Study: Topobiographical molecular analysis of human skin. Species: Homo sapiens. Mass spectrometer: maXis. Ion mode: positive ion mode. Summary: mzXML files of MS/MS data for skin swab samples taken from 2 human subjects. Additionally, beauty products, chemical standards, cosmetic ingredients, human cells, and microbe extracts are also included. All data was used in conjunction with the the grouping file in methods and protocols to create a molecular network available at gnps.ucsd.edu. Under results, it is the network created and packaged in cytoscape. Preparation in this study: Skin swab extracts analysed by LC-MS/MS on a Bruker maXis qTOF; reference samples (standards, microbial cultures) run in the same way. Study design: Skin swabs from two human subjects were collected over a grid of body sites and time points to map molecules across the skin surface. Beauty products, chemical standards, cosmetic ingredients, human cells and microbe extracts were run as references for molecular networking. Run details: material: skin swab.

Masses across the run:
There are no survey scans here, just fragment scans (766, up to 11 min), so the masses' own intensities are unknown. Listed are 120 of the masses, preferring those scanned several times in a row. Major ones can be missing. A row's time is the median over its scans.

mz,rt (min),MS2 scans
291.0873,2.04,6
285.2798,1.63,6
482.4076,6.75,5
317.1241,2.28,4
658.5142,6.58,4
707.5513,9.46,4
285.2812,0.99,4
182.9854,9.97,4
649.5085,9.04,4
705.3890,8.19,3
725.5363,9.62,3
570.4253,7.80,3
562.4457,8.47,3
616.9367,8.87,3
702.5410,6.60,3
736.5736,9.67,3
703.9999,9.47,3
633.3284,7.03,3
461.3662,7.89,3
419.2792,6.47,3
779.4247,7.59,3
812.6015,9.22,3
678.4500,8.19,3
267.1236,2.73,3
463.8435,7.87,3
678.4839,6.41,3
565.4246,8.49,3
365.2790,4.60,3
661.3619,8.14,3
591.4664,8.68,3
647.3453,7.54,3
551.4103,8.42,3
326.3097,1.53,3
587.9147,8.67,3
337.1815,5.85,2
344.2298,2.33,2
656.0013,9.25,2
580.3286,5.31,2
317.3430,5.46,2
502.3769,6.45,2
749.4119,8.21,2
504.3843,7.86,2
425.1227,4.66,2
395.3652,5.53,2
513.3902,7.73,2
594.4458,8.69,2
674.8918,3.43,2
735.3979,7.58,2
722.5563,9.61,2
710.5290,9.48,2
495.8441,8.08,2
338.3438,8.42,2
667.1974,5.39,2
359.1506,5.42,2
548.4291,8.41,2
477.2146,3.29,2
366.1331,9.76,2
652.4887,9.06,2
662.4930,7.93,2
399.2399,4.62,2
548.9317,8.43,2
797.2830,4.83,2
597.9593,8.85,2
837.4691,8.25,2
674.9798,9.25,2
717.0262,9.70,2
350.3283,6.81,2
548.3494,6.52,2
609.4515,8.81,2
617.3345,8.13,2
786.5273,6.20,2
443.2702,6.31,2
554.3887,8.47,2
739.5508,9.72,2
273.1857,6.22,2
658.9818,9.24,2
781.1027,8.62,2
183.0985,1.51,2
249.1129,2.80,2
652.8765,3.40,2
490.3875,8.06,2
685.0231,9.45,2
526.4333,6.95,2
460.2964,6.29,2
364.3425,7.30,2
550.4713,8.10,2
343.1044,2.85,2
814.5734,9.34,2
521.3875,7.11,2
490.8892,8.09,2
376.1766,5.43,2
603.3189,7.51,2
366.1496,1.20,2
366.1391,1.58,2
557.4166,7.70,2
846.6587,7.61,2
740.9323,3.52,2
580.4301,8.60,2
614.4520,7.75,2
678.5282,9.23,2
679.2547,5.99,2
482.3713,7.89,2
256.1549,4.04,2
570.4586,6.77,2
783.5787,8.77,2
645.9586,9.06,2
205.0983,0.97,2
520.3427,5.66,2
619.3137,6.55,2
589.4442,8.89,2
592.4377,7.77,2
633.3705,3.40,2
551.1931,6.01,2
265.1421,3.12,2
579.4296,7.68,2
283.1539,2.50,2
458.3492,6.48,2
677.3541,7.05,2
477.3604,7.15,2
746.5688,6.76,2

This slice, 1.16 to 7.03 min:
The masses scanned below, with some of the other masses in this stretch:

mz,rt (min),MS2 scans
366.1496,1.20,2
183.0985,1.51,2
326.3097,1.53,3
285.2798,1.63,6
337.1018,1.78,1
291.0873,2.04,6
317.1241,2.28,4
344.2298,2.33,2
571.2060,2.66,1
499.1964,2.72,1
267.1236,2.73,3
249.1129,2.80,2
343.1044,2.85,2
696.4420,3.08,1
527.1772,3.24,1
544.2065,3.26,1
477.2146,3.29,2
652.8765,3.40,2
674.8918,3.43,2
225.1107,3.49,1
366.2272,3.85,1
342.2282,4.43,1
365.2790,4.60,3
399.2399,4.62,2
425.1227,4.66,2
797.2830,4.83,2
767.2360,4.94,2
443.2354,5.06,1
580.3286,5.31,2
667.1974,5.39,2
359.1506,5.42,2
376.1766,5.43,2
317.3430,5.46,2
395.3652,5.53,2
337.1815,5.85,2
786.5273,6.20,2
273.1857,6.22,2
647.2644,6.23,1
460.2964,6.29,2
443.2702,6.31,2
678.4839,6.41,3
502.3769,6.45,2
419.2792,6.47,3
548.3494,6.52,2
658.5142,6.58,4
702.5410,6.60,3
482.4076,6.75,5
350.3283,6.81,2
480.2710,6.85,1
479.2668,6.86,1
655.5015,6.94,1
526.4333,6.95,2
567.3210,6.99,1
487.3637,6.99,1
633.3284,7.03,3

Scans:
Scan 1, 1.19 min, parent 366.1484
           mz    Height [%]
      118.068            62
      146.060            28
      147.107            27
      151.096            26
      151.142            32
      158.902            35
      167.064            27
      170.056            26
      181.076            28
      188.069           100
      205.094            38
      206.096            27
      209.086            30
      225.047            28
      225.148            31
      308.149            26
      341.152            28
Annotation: Tentative composition C16H25NNaO7+. Another ion of the same compound would help confirm this.
Peak assignments: 146.060: C9H8NO+; 151.096: C6H15O4+; 170.056: C9H9NNaO+ (C7H16O6 lost); 206.096: C15H12N+; 225.148: C13H21O3+ (C3H4NNaO4 lost)

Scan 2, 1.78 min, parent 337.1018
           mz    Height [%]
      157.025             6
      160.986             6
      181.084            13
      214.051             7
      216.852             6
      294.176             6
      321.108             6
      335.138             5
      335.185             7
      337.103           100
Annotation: Tentative composition C18H18NaO5+. Another ion of the same compound would help confirm this.

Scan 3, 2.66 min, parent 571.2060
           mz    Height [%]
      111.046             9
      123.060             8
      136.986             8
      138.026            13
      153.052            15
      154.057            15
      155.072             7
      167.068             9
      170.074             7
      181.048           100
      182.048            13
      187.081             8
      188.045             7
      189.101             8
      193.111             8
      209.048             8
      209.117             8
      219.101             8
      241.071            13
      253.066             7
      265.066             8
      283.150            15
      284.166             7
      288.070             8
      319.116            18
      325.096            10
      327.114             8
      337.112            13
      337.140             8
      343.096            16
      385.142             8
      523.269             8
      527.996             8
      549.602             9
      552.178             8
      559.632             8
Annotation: Tentative composition C26H35O14+. A better scan would help confirm this.
Peak assignments: 153.052: C8H9O3+; 167.068: C9H11O3+; 181.048: C9H9O4+; 209.117: C12H17O3+; 219.101: C13H15O3+; 241.071: C11H13O6+; 253.066: C12H13O6+; 283.150: C15H23O5+; 319.116: C17H19O6+; 337.112: C13H21O10+; 343.096: C15H19O9+

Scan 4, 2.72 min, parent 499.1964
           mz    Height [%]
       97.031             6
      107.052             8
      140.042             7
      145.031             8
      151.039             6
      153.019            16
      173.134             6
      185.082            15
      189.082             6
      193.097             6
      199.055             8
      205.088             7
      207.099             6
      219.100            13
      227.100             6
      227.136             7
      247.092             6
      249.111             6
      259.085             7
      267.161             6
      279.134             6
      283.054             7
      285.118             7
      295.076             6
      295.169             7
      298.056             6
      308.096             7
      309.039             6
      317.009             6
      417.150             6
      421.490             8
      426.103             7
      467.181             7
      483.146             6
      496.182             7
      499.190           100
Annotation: Tentative composition C25H32NaO9+. Another ion of the same compound would help confirm this.

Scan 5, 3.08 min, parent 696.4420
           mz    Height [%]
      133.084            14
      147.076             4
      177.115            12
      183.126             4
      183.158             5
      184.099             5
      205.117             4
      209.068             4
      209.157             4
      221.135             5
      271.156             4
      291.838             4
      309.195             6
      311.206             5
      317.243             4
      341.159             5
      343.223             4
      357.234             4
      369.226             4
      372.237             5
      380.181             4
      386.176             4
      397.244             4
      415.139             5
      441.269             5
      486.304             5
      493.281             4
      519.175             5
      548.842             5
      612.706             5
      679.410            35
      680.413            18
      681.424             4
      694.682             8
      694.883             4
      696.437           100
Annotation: Tentative composition C30H66NO16+. A better scan would help confirm this.

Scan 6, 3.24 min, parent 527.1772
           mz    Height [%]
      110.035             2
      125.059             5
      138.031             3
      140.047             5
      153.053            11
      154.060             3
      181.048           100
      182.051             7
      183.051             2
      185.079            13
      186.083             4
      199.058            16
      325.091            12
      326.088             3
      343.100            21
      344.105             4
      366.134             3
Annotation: Tentatively COc1cc(C(=O)OCC2OC(Oc3cc(OC)c(OC)c(OC)c3)C(O)C(O)C2O)cc(OC)c1O or a related isomer (C24H30O13, [M+H]+). Likely class: Tannins.
Chance of each structure for C24H30O13 [M+H]+: 0.12 COc1cc(C(=O)OCC2OC(Oc3cc(OC)c(OC)c(OC)c3)C(O)C(O)C2O)cc(OC)c1O; 0.04 COc1cc(OC)c(OC2OC(COC(=O)c3cc(OC)c(O)c(OC)c3)C(O)C(O)C2O)c(OC)c1 (in silico); 0.84 other
Peak assignments: 125.059: C7H9O2+; 153.053: C8H9O3+; 181.048: C9H9O4+; 185.079: C9H13O4+; 199.058: C9H11O5+; 325.091: C15H17O8+; 343.100: C15H19O9+ (C9H12O4 lost)

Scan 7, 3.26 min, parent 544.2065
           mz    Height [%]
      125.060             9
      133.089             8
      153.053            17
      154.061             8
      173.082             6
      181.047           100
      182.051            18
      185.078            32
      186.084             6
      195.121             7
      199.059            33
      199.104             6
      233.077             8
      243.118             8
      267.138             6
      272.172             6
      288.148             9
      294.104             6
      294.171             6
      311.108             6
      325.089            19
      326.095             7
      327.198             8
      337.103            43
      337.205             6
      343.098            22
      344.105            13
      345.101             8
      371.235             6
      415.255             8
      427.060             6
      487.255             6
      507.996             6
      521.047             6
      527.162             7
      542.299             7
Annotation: Comes out with scan 6, and together they fit one molecule, C24H30O13, as [M+H]+ there and [M+NH4]+ here. The ion is then C24H34NO13+.
Peak assignments: 125.060: C7H9O2+; 153.053: C8H9O3+; 173.082: C8H13O4+; 181.047: C9H9O4+; 185.078: C9H13O4+; 195.121: C8H19O5+; 199.059: C9H11O5+; 233.077: C13H13O4+; 243.118: C19H15+; 267.138: C18H19O2+; 294.171: C16H24NO4+; 311.108: C15H19O7+; 325.089: C15H17O8+; 343.098: C15H19O9+; 345.101: C11H21O12+ (C13H13NO lost)

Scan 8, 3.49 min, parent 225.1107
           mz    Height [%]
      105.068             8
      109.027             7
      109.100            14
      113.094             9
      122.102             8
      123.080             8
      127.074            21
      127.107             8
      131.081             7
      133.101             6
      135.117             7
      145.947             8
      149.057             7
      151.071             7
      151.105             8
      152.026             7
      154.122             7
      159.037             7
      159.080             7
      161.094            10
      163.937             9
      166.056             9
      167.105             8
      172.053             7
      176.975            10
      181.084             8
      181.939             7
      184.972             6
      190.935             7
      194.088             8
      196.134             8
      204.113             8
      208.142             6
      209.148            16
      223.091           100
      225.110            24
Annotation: Tentative composition C10H18NaO4+. Another ion of the same compound would help confirm this. Much of the strong signal is not assigned to this ion.

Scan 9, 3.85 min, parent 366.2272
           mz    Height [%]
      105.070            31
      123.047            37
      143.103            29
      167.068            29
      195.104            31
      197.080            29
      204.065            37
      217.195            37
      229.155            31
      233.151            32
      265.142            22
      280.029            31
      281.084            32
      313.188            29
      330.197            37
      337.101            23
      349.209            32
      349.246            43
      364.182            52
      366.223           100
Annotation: Tentative composition C18H33NNaO5+. Another ion of the same compound would help confirm this.

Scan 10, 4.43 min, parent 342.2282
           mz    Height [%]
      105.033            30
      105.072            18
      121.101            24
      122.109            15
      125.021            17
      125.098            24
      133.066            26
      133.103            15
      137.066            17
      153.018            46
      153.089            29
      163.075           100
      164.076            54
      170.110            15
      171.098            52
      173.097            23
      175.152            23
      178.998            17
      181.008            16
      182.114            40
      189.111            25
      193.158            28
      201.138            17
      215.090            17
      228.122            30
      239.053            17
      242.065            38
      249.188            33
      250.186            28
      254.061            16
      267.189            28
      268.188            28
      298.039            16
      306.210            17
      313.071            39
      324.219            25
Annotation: Tentative composition C18H32NO5+. Much of the strong signal is not assigned to this ion.

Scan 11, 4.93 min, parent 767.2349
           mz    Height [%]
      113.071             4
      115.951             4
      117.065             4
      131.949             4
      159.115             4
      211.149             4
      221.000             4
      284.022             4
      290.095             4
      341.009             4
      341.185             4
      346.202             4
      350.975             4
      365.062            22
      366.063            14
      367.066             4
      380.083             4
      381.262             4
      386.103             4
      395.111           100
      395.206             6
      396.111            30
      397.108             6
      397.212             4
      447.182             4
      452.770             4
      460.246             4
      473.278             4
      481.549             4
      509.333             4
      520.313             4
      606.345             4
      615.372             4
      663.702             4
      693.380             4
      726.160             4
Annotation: Tentative composition C40H40NaO14+.

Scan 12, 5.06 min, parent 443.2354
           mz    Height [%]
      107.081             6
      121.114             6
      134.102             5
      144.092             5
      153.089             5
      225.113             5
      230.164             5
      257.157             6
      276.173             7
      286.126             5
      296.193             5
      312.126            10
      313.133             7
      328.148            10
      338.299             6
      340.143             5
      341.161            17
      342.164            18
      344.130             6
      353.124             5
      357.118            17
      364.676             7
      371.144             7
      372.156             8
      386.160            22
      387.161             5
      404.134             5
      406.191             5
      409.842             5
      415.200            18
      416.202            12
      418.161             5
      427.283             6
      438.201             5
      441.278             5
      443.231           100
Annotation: Tentative composition C28H31N2O3+.

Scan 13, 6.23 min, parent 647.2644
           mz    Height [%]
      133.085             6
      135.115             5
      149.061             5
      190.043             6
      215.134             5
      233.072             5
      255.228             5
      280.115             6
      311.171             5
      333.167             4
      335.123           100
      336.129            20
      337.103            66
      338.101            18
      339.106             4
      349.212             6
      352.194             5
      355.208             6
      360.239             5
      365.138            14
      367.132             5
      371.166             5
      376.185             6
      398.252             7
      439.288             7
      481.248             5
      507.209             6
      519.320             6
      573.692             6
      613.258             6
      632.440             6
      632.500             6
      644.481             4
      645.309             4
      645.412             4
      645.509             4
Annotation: Tentative composition C38H40NaO8+. A better scan would help confirm this.
Peak assignments: 149.061: C9H9O2+; 311.171: C13H27O8+

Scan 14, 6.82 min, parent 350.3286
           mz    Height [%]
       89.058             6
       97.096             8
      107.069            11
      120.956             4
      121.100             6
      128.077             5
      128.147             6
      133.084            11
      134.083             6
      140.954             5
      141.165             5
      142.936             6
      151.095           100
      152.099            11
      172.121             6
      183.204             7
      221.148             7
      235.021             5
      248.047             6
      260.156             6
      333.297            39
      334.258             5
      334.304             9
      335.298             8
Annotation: Tentatively 2-[2-(2-tridecoxyethoxy)ethoxy]ethanol, CCCCCCCCCCCCCOCCOCCOCCO or a related isomer (C19H40O4, [M+NH4]+). Likely class: Organooxygen compounds.
Chance of each structure for C19H40O4 [M+NH4]+: 0.22 2-[2-(2-tridecoxyethoxy)ethoxy]ethanol, CCCCCCCCCCCCCOCCOCCOCCO; 0.78 other
Peak assignments: 107.069: C4H11O3+; 121.100: C9H13+; 141.165: C10H21+; 151.095: C6H15O4+ (C13H29N lost); 333.297: C19H41O4+ (NH3 lost)

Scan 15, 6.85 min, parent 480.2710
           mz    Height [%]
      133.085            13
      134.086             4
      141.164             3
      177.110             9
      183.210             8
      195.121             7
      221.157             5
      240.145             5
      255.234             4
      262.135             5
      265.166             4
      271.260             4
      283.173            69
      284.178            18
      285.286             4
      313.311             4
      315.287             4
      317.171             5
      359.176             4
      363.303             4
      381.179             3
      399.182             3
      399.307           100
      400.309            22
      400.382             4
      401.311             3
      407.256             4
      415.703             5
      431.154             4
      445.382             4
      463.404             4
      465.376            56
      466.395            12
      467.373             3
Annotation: Tentative composition C21H44NaO8S+. What was isolated is the M+1 isotope of that ion.

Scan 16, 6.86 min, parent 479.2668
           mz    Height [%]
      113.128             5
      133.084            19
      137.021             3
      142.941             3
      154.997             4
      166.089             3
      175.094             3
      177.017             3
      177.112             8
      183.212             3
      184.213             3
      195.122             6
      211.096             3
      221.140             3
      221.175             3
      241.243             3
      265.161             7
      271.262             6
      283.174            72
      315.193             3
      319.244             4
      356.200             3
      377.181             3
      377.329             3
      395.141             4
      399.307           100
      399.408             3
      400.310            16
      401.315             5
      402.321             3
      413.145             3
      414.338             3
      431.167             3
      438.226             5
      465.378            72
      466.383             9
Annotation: Tentatively CCCCCCCCCCCCCOCCOCCOCCOCCOS(=O)(=O)O or a related isomer (C21H44O8S, [M+Na]+). Likely class: Organic sulfuric acids and derivatives.
Peak assignments: 133.084: C6H13O3+; 177.112: C8H17O4+; 195.122: C8H19O5+; 265.161: C12H25O6+; 271.262: C17H35O2+; 283.174: C12H27O7+ (C9H17NaOS lost); 399.307: C21H44NaO5+ (SO3 lost)

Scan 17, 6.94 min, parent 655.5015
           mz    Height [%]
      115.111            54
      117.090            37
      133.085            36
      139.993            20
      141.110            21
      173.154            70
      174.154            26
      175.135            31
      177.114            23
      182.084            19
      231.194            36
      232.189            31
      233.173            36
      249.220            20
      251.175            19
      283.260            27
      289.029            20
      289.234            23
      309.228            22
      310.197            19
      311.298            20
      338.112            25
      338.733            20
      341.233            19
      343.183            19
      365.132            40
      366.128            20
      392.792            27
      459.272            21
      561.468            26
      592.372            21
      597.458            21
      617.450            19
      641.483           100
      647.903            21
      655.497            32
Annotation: Ion C34H71O11+, likely [M+H]+ of C34H70O11; structure open. A better scan would help confirm this.
Chance of each structure for C34H70O11 [M+H]+: 0.19 CCCCOC(C)COC(C)COC(C)COC(C)COC(C)COC(C)COC(C)COC(C)COC(C)COC(C)CO; 0.05 CCCCOCC(C)OCC(C)OCC(C)OCC(C)OCC(C)OCC(C)OCC(C)OCC(C)OCC(C)OCC(C)O (in silico); 0.76 other
Peak assignments: 115.111: C7H15O+; 117.090: C6H13O2+; 133.085: C6H13O3+; 173.154: C10H21O2+; 231.194: C13H27O3+; 233.173: C12H25O4+; 249.220: C17H29O+; 251.175: C19H23+; 283.260: C18H35O2+; 289.234: C16H33O4+; 309.228: C15H33O6+; 341.233: C19H33O5+; 561.468: C32H65O7+ (C2H6O4 lost); 597.458: C31H65O10+ (C3H6O lost); 641.483: C33H69O11+ (CH2 lost); 655.497: C34H71O11+ (precursor)

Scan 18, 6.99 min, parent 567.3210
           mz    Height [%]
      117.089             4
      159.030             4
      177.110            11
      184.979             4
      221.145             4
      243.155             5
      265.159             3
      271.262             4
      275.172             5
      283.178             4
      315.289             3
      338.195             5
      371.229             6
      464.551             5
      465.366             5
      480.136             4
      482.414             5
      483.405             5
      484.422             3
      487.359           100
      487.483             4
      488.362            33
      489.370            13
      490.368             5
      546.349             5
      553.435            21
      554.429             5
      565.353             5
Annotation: Tentatively CCCCCCCCCCCCCOCCOCCOCCOCCOCCOCCOS(=O)(=O)O or a related isomer (C25H52O10S, [M+Na]+). Likely class: Organic sulfuric acids and derivatives.
Peak assignments: 117.089: C6H13O2+; 159.030: C6H7O5+; 177.110: C8H17O4+; 371.229: C16H35O9+ (C9H17NaOS lost); 487.359: C25H52NaO7+ (SO3 lost)

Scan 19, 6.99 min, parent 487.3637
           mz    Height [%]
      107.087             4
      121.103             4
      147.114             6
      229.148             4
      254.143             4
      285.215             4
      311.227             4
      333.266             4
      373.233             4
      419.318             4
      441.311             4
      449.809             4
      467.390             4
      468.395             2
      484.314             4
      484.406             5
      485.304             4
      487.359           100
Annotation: Tentative composition C25H52NaO7+. Another ion of the same compound would help confirm this.

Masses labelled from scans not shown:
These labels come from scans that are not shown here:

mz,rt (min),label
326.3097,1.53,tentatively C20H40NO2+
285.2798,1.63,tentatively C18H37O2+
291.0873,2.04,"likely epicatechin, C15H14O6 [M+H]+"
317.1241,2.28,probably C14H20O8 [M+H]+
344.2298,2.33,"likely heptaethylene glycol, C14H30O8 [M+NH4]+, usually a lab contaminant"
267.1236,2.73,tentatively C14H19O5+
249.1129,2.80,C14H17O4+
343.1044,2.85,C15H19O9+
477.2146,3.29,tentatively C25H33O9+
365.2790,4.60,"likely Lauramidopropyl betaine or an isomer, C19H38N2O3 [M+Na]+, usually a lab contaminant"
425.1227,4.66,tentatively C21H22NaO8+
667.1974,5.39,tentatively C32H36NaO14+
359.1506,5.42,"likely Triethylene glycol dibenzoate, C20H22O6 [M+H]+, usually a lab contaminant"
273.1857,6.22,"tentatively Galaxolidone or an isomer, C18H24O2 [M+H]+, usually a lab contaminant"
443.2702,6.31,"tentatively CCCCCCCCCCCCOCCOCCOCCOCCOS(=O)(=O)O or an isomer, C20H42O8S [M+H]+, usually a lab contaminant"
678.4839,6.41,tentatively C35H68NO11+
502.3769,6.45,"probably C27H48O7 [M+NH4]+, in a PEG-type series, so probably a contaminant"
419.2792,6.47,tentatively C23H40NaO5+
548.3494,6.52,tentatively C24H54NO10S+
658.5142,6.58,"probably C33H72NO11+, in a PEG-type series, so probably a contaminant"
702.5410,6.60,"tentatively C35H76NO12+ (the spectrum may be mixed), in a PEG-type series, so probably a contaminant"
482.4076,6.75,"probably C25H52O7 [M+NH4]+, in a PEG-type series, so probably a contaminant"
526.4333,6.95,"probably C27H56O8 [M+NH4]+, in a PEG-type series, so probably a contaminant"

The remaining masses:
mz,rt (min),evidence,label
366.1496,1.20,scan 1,tentatively C16H25NNaO7+
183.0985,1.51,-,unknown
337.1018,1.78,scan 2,tentatively C18H18NaO5+
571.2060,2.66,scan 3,tentatively C26H35O14+
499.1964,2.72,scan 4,tentatively C25H32NaO9+
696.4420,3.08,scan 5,tentatively C30H66NO16+
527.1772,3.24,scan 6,"tentatively COc1cc(C(=O)OCC2OC(Oc3cc(OC)c(OC)c(OC)c3)C(O)C(O)C2O)cc(OC)c1O or an isomer, C24H30O13 [M+H]+"
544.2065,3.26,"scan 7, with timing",probably [M+NH4]+ of the molecule that gives 527.1772 (C24H30O13)
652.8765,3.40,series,"likely an ethoxylated polymer, one of a series with steps of C2H4O"
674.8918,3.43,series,"likely an ethoxylated polymer, one of a series with steps of C2H4O"
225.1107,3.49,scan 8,tentatively C10H18NaO4+ (the spectrum may be mixed)
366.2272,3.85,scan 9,tentatively C18H33NNaO5+
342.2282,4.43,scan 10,tentatively C18H32NO5+ (the spectrum may be mixed)
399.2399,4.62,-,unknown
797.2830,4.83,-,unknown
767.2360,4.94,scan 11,tentatively C40H40NaO14+
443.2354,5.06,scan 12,tentatively C28H31N2O3+
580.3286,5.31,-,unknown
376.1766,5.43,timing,"probably [M+NH4]+ of the molecule that gives 359.1506 (likely Triethylene glycol dibenzoate), usually a lab contaminant"
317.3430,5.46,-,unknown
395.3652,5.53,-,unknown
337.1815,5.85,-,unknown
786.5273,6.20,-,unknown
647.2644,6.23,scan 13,tentatively C38H40NaO8+
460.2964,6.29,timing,"probably [M+NH4]+ of the molecule that gives 443.2702 (tentatively CCCCCCCCCCCCOCCOCCOCCOCCOS(=O)(=O)O or an isomer), usually a lab contaminant"
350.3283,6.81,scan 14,"tentatively 2-[2-(2-tridecoxyethoxy)ethoxy]ethanol or an isomer, C19H40O4 [M+NH4]+, usually a lab contaminant"
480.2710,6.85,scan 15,perhaps an isotope peak of C21H44NaO8S+
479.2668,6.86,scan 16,"tentatively CCCCCCCCCCCCCOCCOCCOCCOCCOS(=O)(=O)O or an isomer, C21H44O8S [M+Na]+, usually a lab contaminant"
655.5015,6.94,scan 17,probably C34H70O11 [M+H]+
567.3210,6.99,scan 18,"tentatively CCCCCCCCCCCCCOCCOCCOCCOCCOCCOCCOS(=O)(=O)O or an isomer, C25H52O10S [M+Na]+, usually a lab contaminant"
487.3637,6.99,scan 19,tentatively C25H52NaO7+
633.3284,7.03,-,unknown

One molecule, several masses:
- At 3.24 min, 2 masses probably come from one molecule, tentatively COc1cc(C(=O)OCC2OC(Oc3cc(OC)c(OC)c(OC)c3)C(O)C(O)C2O)cc(OC)c1O or an isomer (C24H30O13): 527.1772 [M+H]+ and 544.2065 [M+NH4]+.
- At 5.42 min, 2 masses probably come from one molecule, likely Triethylene glycol dibenzoate (C20H22O6), usually a lab contaminant: 359.1506 [M+H]+ and 376.1766 [M+NH4]+.
- At 6.31 min, 2 masses probably come from one molecule, tentatively CCCCCCCCCCCCOCCOCCOCCOCCOS(=O)(=O)O or an isomer (C20H42O8S), usually a lab contaminant: 443.2702 [M+H]+ and 460.2964 [M+NH4]+.